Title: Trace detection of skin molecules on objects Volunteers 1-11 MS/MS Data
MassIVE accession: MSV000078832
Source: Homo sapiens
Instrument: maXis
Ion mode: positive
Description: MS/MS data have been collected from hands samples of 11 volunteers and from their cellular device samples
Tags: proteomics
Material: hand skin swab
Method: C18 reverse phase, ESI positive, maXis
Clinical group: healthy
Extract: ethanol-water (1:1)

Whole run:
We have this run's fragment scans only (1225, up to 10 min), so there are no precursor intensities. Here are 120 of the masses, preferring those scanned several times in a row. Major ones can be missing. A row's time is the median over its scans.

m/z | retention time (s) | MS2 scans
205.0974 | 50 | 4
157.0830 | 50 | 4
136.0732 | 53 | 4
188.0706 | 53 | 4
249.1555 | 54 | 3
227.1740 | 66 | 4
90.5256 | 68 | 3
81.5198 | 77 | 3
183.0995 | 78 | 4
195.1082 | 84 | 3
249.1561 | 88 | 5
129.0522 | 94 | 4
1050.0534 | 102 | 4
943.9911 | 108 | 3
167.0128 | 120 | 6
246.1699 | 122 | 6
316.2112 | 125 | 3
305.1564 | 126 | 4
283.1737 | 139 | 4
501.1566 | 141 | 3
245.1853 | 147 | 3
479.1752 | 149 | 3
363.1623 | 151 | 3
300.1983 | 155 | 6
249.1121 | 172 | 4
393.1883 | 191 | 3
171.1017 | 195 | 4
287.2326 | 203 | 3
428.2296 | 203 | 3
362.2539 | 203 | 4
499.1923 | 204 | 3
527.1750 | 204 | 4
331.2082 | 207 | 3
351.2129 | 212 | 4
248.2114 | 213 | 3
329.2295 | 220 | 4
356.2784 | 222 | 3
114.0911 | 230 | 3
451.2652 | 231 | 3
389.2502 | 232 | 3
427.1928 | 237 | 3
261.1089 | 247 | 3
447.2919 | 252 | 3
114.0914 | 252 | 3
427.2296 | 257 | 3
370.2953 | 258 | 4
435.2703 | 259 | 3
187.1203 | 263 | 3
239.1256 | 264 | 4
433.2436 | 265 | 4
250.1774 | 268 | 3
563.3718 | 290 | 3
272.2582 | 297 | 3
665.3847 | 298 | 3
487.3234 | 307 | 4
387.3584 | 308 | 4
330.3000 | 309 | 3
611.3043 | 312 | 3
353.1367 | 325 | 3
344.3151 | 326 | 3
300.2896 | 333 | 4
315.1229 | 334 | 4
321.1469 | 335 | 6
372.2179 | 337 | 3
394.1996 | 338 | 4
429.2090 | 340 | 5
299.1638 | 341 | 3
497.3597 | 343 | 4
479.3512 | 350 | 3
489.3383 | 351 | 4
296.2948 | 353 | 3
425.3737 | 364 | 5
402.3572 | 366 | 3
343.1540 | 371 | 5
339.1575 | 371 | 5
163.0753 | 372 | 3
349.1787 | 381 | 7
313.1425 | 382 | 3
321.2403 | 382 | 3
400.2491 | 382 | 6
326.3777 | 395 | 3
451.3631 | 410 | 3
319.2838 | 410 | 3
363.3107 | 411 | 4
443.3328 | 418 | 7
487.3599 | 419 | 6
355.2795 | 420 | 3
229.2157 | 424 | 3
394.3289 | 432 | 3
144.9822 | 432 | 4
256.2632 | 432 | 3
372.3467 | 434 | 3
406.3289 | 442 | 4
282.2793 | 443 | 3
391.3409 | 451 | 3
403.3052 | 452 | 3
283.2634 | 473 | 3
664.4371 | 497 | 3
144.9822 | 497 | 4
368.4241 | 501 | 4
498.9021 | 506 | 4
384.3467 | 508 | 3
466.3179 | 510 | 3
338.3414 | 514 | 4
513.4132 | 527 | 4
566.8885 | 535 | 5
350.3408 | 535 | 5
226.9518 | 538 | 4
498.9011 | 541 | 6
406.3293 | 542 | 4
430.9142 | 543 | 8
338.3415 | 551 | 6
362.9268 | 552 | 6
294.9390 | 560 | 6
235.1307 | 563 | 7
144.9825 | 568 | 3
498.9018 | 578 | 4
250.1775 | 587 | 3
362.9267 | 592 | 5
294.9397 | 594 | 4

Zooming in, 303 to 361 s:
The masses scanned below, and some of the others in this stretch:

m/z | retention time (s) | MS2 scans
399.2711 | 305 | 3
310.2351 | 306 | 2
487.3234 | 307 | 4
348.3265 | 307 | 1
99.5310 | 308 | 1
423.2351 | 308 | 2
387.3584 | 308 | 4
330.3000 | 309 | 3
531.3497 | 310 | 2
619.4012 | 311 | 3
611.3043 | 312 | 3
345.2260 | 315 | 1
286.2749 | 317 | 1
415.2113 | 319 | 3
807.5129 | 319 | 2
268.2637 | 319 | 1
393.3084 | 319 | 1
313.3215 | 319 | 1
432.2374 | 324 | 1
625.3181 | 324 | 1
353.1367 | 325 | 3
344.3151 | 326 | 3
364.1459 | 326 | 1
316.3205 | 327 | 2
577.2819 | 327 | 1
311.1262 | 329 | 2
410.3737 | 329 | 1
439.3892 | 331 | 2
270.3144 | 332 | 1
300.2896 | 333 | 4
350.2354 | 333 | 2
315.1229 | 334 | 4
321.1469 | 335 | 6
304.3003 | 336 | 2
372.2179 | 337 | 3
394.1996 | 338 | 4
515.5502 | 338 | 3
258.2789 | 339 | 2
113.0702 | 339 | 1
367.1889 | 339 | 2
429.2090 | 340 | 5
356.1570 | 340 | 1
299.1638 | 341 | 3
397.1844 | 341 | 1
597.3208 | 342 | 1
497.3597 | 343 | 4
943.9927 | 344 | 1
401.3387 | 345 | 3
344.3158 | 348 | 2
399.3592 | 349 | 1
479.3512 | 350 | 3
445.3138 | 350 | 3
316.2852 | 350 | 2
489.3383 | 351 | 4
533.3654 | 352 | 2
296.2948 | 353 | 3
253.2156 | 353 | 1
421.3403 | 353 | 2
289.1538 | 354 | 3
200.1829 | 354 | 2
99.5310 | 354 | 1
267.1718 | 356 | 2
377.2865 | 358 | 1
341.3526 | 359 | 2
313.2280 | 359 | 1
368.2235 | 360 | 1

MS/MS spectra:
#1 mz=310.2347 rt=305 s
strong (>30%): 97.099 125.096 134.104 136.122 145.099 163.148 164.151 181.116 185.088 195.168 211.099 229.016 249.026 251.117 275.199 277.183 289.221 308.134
No formula scored well. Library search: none.

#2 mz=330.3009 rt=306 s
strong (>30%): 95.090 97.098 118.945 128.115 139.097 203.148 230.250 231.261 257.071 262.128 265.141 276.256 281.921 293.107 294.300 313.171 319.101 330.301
Tentative composition C19H40NO3+. A better scan would help confirm this. Some main peaks are unassigned, so the spectrum may be mixed.

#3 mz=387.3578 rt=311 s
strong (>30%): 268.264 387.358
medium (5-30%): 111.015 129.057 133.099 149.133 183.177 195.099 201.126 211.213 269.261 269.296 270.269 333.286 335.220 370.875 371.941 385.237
Fragments with one fitting formula: 149.133 C11H17+. No formula scored well. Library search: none.

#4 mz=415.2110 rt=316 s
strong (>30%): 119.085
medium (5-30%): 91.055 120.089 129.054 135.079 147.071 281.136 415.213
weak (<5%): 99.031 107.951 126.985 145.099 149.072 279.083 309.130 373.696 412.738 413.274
Likely formula C22H32O6 ([M+Na]+, ion C22H32NaO6+). A better scan would help confirm this.
Structure candidates for C22H32O6 [M+Na]+, most likely first:
- 39% CC(=O)OC1(C)C(OC(=O)C2(C)OC2C)CCC2(C)CC(=O)C(=C(C)C)CC21
- 61% something else

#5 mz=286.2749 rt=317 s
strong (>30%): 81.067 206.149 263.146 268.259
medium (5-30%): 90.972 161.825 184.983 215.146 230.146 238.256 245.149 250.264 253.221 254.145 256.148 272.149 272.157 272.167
Tentative composition C17H36NO2+. A better scan would help confirm this. Some main peaks are unassigned, so the spectrum may be mixed.

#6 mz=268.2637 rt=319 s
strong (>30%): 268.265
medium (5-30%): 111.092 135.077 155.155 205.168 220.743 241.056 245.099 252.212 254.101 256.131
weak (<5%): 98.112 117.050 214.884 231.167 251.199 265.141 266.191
No formula scored well. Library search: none.

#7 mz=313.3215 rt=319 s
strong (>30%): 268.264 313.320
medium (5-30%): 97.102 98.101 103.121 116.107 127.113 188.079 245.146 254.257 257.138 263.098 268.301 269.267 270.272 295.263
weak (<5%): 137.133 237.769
Likely formula C19H40N2O ([M+H]+, ion C19H41N2O+). A better scan would help confirm this.

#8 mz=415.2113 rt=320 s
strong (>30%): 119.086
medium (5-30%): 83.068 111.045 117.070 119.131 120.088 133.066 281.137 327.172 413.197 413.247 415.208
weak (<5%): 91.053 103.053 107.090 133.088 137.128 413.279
Peaks explained: 119.086 C9H11+, 117.070 C9H9+, 111.045 C6H7O2+, 91.053 C7H7+. Tentative composition C22H32NaO6+.

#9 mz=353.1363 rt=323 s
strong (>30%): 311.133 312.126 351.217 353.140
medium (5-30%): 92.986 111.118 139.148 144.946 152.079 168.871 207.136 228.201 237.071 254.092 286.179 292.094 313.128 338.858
Fragments with one fitting formula: 139.148 C10H19+, 111.118 C8H15+. No formula scored well. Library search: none.

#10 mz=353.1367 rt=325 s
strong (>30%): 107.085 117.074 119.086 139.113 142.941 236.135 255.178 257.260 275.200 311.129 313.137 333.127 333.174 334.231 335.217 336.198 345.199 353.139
Losses from the precursor: HF to 333.127. Fragments with one fitting formula: 119.086 C9H11+, 107.085 C8H11+. No formula scored well. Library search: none.

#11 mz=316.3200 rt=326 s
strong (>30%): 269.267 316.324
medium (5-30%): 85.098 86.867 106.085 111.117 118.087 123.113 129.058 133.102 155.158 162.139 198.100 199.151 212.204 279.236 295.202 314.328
Fragments with one fitting formula: 111.117 C8H15+. No formula scored well. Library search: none.

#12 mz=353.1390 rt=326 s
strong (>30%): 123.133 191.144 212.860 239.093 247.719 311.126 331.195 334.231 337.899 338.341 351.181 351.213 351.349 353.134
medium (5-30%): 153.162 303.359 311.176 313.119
Losses from the precursor: C2H2O to 311.126. Tentative composition C19H22NaO5+. Some main peaks are unassigned, so the spectrum may be mixed.

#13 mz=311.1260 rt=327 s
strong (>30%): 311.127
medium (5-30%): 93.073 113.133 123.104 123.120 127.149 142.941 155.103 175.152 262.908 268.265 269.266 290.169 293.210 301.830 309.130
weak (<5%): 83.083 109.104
Fragments with one fitting formula: 127.149 C9H19+, 113.133 C8H17+. No formula scored well. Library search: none.

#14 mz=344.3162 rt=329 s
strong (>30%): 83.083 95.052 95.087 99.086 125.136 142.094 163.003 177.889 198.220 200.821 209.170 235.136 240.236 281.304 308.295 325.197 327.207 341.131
Tentative composition C20H42NO3+. A better scan would help confirm this. Some main peaks are unassigned, so the spectrum may be mixed.

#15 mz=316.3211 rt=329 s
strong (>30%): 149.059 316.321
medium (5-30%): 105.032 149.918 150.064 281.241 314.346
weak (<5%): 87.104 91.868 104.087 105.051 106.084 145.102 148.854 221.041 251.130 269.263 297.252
Tentative composition C19H42NO2+. A better scan would help confirm this.

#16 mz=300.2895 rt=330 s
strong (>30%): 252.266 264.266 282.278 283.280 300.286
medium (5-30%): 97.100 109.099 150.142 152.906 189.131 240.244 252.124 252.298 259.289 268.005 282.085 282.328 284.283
Losses from the precursor: H2O to 282.278, 2 H2O to 264.266. Fragments with one fitting formula: 97.100 C7H13+. No formula scored well. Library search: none.

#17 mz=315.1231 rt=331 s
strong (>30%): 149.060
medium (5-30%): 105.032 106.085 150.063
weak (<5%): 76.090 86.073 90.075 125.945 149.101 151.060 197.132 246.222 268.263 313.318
Fragments with one fitting formula: 106.085 C4H12NO2+. No formula scored well. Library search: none.

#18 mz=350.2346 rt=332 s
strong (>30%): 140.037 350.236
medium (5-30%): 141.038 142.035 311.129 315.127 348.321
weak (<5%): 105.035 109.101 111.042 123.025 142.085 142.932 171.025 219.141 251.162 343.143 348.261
Fragments: 251.162 C15H23O3+, 109.101 C8H13+. Tentative composition C20H32NO4+. Some main peaks are unassigned, so the spectrum may be mixed.

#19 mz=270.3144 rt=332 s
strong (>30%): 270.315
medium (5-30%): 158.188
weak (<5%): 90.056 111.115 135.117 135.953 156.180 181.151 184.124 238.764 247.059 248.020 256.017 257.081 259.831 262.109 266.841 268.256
No formula scored well. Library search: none.

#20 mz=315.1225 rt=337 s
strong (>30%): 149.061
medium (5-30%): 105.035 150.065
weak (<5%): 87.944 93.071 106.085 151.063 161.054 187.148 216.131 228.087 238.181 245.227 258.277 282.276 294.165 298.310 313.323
No formula scored well. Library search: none.

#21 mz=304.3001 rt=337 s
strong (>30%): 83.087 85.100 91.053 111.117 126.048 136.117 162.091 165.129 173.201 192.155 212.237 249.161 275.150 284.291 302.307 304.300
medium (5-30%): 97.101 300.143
Tentative composition C21H38N+. A better scan would help confirm this. Some main peaks are unassigned, so the spectrum may be mixed.

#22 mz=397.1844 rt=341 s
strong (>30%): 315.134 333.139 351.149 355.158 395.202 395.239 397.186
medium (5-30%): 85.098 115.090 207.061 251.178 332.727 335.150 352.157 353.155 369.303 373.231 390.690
No formula scored well. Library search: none.

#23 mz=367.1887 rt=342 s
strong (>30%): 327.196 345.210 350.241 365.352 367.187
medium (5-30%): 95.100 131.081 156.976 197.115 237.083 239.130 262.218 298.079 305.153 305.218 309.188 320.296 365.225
Tentative composition C21H28NaO4+. Another ion of the same compound would help confirm this. Some main peaks are unassigned, so the spectrum may be mixed.

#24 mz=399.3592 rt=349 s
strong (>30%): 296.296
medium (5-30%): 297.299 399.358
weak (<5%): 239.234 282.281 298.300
Likely pendecamaine, CCCCCCCCCCCCCCCC(=O)NCCC[N+](C)(C)CC(=O)[O-] or a close isomer (C23H46N2O3, [M+H]+). Likely class: Carboxylic acids and derivatives.

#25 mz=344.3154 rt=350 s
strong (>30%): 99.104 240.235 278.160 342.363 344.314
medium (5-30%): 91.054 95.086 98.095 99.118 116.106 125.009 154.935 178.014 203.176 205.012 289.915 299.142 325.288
Fragments with one fitting formula: 99.118 C7H15+, 95.086 C7H11+, 91.054 C7H7+. No formula scored well. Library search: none.

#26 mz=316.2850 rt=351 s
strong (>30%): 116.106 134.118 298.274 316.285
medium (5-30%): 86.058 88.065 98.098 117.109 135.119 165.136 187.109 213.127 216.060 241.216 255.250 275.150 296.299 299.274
Tentative composition C18H38NO3+. A better scan would help confirm this.
Structure candidates for C18H37NO3 [M+H]+, most likely first:
- 6% N,N-bis(2-hydroxypropyl)dodecanamide, CCCCCCCCCCCC(=O)N(CC(C)O)CC(C)O
- 4% N,N-bis(3-hydroxypropyl)dodecanamide, CCCCCCCCCCCC(=O)N(CCCO)CCCO
- 90% something else

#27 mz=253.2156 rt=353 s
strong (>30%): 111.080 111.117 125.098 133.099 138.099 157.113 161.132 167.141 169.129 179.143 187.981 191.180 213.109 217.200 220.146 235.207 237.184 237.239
Fragments with one fitting formula: 111.117 C8H15+. No formula scored well. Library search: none.

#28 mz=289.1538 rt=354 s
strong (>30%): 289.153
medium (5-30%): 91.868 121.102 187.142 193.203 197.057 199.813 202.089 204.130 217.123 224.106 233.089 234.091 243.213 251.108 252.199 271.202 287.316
Losses from the precursor: C4H8 to 233.089. Fragments with one fitting formula: 121.102 C9H13+. No formula scored well. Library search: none.

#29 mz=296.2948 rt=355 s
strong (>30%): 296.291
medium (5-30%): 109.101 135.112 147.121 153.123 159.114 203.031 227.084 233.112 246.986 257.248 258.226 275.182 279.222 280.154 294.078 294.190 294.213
Fragments with one fitting formula: 109.101 C8H13+. No formula scored well. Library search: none.

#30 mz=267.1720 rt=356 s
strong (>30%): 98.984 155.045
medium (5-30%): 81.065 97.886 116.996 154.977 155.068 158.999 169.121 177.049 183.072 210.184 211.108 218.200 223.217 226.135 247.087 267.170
Losses from the precursor: C4H8 to 211.108. No formula scored well. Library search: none.

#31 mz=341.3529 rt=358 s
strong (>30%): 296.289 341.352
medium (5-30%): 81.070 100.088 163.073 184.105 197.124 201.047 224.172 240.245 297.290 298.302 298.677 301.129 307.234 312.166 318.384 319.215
Tentative composition C21H45N2O+. The call may need more than this one scan. Some main peaks are unassigned, so the spectrum may be mixed.

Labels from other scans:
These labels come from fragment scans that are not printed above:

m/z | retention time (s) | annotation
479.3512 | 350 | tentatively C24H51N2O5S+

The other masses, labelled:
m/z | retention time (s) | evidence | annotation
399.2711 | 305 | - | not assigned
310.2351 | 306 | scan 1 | not assigned
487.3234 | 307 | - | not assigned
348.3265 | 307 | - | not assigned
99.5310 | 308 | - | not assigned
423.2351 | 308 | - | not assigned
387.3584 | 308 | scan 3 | not assigned
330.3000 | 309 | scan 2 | tentatively C19H40NO3+ (the spectrum may be mixed)
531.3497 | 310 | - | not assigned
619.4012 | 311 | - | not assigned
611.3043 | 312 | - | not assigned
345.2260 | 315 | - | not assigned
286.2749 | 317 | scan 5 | tentatively C17H36NO2+ (the spectrum may be mixed)
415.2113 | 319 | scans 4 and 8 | probably C22H32O6 [M+Na]+
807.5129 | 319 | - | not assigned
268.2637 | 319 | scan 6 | not assigned
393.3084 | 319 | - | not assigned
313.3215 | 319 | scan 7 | probably C19H40N2O [M+H]+
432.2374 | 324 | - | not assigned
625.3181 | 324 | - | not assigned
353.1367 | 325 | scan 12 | tentatively C19H22NaO5+ (the spectrum may be mixed)
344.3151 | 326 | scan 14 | tentatively C20H42NO3+ (the spectrum may be mixed)
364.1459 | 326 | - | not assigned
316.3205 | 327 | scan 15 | tentatively C19H42NO2+
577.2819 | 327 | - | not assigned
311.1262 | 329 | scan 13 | not assigned
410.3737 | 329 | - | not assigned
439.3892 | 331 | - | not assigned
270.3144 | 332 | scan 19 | not assigned
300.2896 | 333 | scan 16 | not assigned
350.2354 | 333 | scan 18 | tentatively C20H32NO4+ (the spectrum may be mixed)
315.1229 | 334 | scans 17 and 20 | not assigned
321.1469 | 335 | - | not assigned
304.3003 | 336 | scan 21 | tentatively C21H38N+ (the spectrum may be mixed)
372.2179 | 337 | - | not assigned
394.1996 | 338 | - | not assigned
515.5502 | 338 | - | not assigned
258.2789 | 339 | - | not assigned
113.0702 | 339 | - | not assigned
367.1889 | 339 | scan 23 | tentatively C21H28NaO4+ (the spectrum may be mixed)
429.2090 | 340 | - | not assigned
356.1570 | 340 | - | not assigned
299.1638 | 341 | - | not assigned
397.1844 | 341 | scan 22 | not assigned
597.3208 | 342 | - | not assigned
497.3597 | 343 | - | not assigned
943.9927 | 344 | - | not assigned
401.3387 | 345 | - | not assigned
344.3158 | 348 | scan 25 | not assigned
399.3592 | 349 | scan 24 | likely pendecamaine or an isomer, C23H46N2O3 [M+H]+, usually a lab contaminant
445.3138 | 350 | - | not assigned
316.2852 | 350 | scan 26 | tentatively C18H38NO3+
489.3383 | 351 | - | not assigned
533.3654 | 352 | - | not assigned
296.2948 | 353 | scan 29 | not assigned
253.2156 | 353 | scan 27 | not assigned
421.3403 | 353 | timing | probably [M+Na]+ of the molecule that gives 399.3592 (likely pendecamaine or an isomer), usually a lab contaminant
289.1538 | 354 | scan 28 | not assigned
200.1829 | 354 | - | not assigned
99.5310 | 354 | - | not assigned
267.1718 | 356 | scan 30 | not assigned
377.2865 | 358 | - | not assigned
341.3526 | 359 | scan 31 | tentatively C21H45N2O+ (the spectrum may be mixed)
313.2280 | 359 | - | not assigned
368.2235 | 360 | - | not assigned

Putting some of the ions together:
- At 349 s, 2 masses probably come from one molecule, likely pendecamaine or an isomer (C23H46N2O3), usually a lab contaminant: 399.3592 [M+H]+ and 421.3403 [M+Na]+.